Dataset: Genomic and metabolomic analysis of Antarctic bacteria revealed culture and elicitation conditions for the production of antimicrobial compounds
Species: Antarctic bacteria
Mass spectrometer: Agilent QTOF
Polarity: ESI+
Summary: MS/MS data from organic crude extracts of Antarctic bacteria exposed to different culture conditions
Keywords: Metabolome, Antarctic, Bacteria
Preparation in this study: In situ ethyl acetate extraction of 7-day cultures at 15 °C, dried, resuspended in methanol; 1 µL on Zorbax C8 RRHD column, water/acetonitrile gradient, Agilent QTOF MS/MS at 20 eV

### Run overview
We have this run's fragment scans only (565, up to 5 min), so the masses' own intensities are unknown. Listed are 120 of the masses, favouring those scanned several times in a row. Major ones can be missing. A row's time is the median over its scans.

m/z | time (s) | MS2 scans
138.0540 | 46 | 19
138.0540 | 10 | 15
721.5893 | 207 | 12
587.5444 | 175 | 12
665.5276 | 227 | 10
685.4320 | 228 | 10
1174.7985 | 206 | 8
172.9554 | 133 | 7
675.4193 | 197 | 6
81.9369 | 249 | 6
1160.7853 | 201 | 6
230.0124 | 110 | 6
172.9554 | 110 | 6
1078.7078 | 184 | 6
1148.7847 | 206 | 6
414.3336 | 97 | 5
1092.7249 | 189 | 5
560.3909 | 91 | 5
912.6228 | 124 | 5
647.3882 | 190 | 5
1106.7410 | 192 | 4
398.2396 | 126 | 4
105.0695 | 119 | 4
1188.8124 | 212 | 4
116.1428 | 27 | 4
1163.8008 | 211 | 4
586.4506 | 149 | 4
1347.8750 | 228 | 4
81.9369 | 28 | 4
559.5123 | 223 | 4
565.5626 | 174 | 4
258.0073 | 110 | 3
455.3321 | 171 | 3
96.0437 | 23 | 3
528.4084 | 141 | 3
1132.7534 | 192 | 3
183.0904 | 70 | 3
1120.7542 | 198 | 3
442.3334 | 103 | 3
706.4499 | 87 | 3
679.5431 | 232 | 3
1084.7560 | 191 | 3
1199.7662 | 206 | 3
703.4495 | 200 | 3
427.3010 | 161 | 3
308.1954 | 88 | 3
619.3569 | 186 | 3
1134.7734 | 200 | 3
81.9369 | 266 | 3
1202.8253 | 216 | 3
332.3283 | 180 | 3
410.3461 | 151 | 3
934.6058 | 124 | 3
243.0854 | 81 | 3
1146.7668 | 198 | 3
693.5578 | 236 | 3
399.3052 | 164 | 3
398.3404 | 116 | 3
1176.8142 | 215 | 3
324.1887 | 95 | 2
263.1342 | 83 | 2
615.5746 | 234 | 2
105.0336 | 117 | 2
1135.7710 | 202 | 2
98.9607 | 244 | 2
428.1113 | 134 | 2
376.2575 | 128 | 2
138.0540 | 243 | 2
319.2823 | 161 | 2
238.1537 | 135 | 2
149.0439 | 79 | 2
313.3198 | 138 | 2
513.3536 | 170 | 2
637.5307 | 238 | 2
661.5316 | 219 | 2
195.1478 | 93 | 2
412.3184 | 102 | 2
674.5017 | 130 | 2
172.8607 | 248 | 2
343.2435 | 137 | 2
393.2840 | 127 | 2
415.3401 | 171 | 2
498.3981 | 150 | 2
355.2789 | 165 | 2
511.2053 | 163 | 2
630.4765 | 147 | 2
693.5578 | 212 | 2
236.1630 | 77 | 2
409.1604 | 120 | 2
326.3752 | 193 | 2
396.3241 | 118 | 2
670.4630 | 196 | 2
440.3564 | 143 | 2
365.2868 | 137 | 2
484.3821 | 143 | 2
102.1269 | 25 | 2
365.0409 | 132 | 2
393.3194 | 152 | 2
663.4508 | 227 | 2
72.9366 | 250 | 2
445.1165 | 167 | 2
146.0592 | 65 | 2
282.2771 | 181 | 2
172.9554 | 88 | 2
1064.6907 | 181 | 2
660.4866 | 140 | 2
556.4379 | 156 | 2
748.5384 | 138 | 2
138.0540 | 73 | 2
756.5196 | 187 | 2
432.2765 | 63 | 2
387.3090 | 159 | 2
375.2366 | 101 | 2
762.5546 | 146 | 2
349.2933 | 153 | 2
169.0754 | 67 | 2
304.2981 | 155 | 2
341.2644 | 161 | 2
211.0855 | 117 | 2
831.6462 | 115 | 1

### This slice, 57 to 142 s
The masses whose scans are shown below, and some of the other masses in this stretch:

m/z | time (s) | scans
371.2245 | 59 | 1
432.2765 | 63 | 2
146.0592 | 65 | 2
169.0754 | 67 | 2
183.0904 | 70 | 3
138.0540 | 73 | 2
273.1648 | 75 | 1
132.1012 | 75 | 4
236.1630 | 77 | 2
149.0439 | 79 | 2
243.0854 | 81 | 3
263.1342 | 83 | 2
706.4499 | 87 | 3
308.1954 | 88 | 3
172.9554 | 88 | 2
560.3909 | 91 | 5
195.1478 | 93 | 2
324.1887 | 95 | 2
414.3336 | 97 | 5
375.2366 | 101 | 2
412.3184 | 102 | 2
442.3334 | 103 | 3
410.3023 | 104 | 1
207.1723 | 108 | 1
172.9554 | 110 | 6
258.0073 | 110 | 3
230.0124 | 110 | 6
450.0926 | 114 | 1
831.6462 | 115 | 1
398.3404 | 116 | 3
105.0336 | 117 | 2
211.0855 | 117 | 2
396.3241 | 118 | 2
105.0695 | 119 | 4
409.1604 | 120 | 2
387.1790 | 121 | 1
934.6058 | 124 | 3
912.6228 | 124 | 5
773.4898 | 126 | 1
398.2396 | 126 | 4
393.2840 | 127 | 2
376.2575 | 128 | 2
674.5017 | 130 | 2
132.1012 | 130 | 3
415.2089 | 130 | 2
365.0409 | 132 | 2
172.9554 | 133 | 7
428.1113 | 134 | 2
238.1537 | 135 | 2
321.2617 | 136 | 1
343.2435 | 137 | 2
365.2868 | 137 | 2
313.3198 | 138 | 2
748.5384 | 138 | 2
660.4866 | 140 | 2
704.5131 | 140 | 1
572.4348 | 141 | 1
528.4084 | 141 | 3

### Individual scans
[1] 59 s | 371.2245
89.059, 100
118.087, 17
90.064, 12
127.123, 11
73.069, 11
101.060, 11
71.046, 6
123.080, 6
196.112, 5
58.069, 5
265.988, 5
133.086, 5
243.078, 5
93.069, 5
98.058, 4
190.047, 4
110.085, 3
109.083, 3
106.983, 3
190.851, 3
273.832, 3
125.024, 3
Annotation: Likely Octaethylene glycol, OCCOCCOCCOCCOCCOCCOCCOCCO (C16H34O9, [M+H]+). Class: Organooxygen compounds. This scan alone may not settle the call.
Structure candidates for C16H34O9 [M+H]+, most likely first:
Octaethylene glycol, OCCOCCOCCOCCOCCOCCOCCOCCO: 0.83
none of these: 0.17

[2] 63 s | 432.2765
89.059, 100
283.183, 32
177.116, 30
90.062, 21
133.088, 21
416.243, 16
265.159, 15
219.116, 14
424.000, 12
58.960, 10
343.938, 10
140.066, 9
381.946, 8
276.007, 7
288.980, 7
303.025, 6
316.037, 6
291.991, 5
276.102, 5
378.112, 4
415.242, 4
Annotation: The ion is C18H42NO10+. This scan alone may not settle the call.

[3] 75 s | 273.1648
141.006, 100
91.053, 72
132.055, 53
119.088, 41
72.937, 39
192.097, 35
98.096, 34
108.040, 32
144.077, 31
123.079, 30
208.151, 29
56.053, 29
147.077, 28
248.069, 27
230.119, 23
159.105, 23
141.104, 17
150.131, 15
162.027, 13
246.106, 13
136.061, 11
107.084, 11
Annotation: Low-mass fragments fit 98.096 C6H12N+.

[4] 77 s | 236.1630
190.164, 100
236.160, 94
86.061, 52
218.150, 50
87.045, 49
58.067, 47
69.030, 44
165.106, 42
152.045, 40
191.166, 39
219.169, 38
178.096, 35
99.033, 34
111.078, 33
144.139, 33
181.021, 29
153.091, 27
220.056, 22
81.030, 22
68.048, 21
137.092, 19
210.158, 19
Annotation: Low-mass fragments fit 144.139 C8H18NO+, 86.061 C4H8NO+.

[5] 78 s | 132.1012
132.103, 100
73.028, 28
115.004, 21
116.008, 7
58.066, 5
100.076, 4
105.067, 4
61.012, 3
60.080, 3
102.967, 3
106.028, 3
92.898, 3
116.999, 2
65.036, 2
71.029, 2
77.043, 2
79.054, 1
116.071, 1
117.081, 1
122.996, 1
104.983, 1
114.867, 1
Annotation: C6H14NO2+; most likely C6H13NO2 as [M+H]+. No structure assigned.

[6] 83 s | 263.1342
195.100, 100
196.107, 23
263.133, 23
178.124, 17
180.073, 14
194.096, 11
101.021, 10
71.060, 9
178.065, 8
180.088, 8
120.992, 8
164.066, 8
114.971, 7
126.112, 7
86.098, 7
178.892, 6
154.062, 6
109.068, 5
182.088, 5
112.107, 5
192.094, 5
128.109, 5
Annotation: Low-mass fragments fit 71.060 C3H7N2+.

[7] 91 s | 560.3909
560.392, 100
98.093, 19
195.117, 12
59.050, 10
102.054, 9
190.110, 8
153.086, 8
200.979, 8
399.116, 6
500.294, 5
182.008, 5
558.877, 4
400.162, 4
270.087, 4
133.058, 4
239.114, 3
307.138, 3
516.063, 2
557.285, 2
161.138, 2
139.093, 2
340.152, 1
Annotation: The ion is C33H54NO6+. This scan alone may not settle the call.

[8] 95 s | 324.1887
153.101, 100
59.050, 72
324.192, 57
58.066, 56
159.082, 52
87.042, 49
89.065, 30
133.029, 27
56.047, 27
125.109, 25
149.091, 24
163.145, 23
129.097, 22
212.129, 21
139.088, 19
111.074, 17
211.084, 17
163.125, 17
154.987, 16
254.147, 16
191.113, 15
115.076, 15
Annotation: Low-mass fragments fit 139.088 C7H11N2O+, 87.042 C4H7O2+, 59.050 C3H7O+, 58.066 C3H8N+.

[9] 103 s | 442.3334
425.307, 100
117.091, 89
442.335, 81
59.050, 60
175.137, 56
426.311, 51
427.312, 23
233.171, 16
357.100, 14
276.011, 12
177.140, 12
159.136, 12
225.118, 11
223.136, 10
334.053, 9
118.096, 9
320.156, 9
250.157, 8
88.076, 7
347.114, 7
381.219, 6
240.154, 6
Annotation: Likely PPG (7), CC(O)COC(C)COC(C)COC(C)COC(C)COC(C)COC(C)CO (C21H44O8, [M+NH4]+). This scan alone may not settle the call.
Structure candidates for C21H44O8 [M+NH4]+, most likely first:
PPG (7), CC(O)COC(C)COC(C)COC(C)COC(C)COC(C)COC(C)CO: 0.76
none of these: 0.24

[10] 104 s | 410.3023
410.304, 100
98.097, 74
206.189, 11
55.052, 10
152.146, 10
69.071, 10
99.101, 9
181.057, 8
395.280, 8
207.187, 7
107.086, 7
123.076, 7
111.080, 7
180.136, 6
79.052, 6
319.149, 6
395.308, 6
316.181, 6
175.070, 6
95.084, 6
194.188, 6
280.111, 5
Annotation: The ion is C27H40NO2+. This scan alone may not settle the call.

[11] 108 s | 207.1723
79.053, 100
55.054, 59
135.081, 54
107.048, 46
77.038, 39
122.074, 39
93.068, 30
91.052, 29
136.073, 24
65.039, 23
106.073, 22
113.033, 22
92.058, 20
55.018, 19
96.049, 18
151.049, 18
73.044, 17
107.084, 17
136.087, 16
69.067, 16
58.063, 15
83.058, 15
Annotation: Tentative composition C14H23O+.

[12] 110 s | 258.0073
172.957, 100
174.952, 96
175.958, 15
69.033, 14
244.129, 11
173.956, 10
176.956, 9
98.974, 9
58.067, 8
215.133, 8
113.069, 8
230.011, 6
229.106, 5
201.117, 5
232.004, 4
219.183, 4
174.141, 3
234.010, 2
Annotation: The ion is C11H10Cl2NO2+. This scan alone may not settle the call. Some main peaks are unassigned, so the spectrum may be mixed.

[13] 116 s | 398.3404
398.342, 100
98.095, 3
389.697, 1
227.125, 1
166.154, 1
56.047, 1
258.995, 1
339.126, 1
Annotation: Tentative composition C27H44NO+.

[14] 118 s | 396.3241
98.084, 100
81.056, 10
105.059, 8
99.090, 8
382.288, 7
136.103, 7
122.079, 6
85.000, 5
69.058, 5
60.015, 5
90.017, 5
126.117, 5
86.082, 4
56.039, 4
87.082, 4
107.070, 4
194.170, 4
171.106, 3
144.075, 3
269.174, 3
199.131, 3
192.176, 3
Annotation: The ion is C27H42NO+. This scan alone may not settle the call.

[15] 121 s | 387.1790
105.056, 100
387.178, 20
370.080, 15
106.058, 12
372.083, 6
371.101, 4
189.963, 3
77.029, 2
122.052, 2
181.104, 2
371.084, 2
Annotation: Tentative composition C22H27O6+. This scan alone may not settle the call. Some main peaks are unassigned, so the spectrum may be mixed.

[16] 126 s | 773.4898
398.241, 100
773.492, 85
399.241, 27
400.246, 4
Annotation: Tentative composition C42H66N6NaO6+.

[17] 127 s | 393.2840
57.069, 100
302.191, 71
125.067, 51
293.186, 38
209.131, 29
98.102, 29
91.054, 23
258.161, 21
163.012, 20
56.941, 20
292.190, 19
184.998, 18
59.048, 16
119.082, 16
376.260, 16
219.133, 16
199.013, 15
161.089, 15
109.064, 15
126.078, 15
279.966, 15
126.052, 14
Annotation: [M+NH4]+ of C21H33N3O3; best candidate, uncertain: CC(C)(C)C(=O)Nc1cc(NC(=O)C(C)(C)C)cc(NC(=O)C(C)(C)C)c1. Class: Benzene and substituted derivatives. This scan alone may not settle the call.
Structure candidates for C21H33N3O3 [M+NH4]+, most likely first:
CC(C)(C)C(=O)Nc1cc(NC(=O)C(C)(C)C)cc(NC(=O)C(C)(C)C)c1: 0.61
N-[3,5-bis(2-methylbutanoylamino)phenyl]-2-methylbutanamide, CCC(C)C(=O)Nc1cc(NC(=O)C(C)CC)cc(NC(=O)C(C)CC)c1: 0.04
none of these: 0.35

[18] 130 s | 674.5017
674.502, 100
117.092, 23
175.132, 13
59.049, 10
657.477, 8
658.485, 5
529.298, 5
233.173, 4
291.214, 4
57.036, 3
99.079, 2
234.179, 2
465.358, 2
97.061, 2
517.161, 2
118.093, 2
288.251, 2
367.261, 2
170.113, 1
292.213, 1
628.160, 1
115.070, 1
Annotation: Likely PPG (11), CC(O)COC(C)COC(C)COC(C)COC(C)COC(C)COC(C)COC(C)COC(C)COC(C)COC(C)CO (C33H68O12, [M+NH4]+). Class: Organooxygen compounds.
Structure candidates for C33H68O12 [M+NH4]+, most likely first:
PPG (11), CC(O)COC(C)COC(C)COC(C)COC(C)COC(C)COC(C)COC(C)COC(C)COC(C)COC(C)CO: 0.83
none of these: 0.17

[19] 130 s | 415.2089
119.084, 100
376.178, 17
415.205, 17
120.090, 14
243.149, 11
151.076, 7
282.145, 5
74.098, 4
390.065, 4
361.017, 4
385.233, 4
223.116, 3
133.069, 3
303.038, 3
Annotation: Tentative composition C24H31O6+.

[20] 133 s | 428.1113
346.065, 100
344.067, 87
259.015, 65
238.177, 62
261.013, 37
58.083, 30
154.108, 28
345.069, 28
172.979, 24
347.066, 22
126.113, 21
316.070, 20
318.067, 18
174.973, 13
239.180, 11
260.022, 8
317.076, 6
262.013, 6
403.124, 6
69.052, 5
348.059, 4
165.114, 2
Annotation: C19H24Cl2N3O4+; most likely C19H23Cl2N3O4 as [M+H]+. No structure assigned. Class: Benzene and substituted derivatives. This scan alone may not settle the call.

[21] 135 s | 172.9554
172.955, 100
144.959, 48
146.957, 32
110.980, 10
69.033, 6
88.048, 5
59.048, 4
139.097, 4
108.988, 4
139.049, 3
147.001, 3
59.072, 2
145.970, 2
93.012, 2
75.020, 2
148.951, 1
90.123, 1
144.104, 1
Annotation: Likely inorganic or metal-containing ion.

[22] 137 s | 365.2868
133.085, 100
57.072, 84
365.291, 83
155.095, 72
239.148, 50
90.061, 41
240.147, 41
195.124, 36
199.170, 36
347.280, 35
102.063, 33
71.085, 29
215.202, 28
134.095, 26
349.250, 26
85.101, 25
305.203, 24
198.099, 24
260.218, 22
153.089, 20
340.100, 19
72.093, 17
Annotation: The ion is C19H41O6+. This scan alone may not settle the call.

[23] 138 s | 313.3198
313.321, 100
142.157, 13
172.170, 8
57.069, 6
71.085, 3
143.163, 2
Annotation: C19H41N2O+; most likely C19H40N2O as [M+H]+. No structure assigned.

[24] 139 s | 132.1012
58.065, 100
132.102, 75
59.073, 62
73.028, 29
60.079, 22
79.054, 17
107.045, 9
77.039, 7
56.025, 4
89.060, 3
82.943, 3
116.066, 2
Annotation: C6H14NO2+; most likely C6H13NO2 as [M+H]+. No structure assigned.
Structure candidates for C6H13NO2 [M+H]+, most likely first:
Beta-alanine betaine, C[N+](C)(C)CCC(=O)[O-]: 0.56
none of these: 0.44

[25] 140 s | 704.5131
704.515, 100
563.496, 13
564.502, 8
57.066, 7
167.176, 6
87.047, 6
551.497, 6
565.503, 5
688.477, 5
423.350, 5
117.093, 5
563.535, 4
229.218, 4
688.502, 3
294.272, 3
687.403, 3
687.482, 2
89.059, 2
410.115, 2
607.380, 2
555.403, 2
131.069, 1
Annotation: C38H75NO8P+; most likely C38H74NO8P as [M+H]+. No structure assigned. Class: Glycerophospholipids. This scan alone may not settle the call.

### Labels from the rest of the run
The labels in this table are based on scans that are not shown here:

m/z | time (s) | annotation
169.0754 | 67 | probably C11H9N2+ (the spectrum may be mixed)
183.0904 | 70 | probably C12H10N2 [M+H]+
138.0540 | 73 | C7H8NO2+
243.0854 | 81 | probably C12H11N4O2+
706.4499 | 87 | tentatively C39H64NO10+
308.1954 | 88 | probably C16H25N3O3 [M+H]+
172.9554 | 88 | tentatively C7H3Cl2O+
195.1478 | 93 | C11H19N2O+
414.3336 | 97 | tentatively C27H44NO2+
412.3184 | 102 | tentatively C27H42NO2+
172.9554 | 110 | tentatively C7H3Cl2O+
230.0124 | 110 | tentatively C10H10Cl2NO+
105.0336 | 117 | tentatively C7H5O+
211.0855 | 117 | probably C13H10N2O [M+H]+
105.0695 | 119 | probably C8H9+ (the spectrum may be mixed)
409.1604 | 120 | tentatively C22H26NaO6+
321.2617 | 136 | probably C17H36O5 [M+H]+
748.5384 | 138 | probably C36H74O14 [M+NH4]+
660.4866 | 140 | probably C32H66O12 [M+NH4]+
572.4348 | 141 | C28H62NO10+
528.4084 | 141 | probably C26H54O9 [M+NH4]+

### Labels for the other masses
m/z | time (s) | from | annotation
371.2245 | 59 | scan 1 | likely Octaethylene glycol, C16H34O9 [M+H]+, usually a lab contaminant
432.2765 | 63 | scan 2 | probably C18H42NO10+
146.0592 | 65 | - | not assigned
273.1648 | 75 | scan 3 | not assigned
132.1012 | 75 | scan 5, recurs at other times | probably C6H13NO2 [M+H]+ (perhaps background, or a peak's tail)
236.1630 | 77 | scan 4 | not assigned
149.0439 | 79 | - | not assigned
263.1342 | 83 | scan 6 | not assigned
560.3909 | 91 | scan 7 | probably C33H54NO6+
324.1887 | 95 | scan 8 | not assigned
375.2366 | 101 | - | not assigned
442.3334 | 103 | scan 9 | likely PPG (7), C21H44O8 [M+NH4]+, usually a lab contaminant
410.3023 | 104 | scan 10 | probably C27H40NO2+
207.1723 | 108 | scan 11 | tentatively C14H23O+
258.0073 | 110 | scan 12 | probably C11H10Cl2NO2+ (the spectrum may be mixed)
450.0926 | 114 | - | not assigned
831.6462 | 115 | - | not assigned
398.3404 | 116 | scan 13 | tentatively C27H44NO+
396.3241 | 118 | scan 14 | probably C27H42NO+
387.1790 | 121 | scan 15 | tentatively C22H27O6+ (the spectrum may be mixed)
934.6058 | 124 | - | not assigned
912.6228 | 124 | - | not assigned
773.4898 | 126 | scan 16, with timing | probably [2M+Na]+ of the molecule that gives 393.2840 (C21H33N3O3), usually a lab contaminant
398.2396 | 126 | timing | probably [M+Na]+ of the molecule that gives 393.2840 (C21H33N3O3), usually a lab contaminant
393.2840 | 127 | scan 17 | tentatively CC(C)(C)C(=O)Nc1cc(NC(=O)C(C)(C)C)cc(NC(=O)C(C)(C)C)c1, C21H33N3O3 [M+NH4]+, usually a lab contaminant
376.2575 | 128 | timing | probably [M+H]+ of the molecule that gives 393.2840 (C21H33N3O3), usually a lab contaminant
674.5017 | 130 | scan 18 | likely PPG (11), C33H68O12 [M+NH4]+, usually a lab contaminant
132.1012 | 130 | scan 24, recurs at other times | probably C6H13NO2 [M+H]+ (perhaps background, or a peak's tail)
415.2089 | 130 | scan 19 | tentatively C24H31O6+
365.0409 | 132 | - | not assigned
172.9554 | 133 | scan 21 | probably an inorganic or metal-containing ion
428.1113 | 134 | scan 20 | probably C19H23Cl2N3O4 [M+H]+
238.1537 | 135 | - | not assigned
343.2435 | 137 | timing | probably [M+Na]+ of the molecule that gives 321.2617 (C17H36O5)
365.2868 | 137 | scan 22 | probably C19H41O6+
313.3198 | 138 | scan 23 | probably C19H40N2O [M+H]+
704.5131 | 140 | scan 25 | probably C38H74NO8P [M+H]+

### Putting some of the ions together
- At 127 s, 4 masses probably come from one molecule, tentatively CC(C)(C)C(=O)Nc1cc(NC(=O)C(C)(C)C)cc(NC(=O)C(C)(C)C)c1 (C21H33N3O3), usually a lab contaminant: 393.2840 [M+NH4]+, 376.2575 [M+H]+, 398.2396 [M+Na]+ and 773.4898 [2M+Na]+.
- At 136 s, 2 masses probably come from one molecule, C17H36O5: 321.2617 [M+H]+ and 343.2435 [M+Na]+.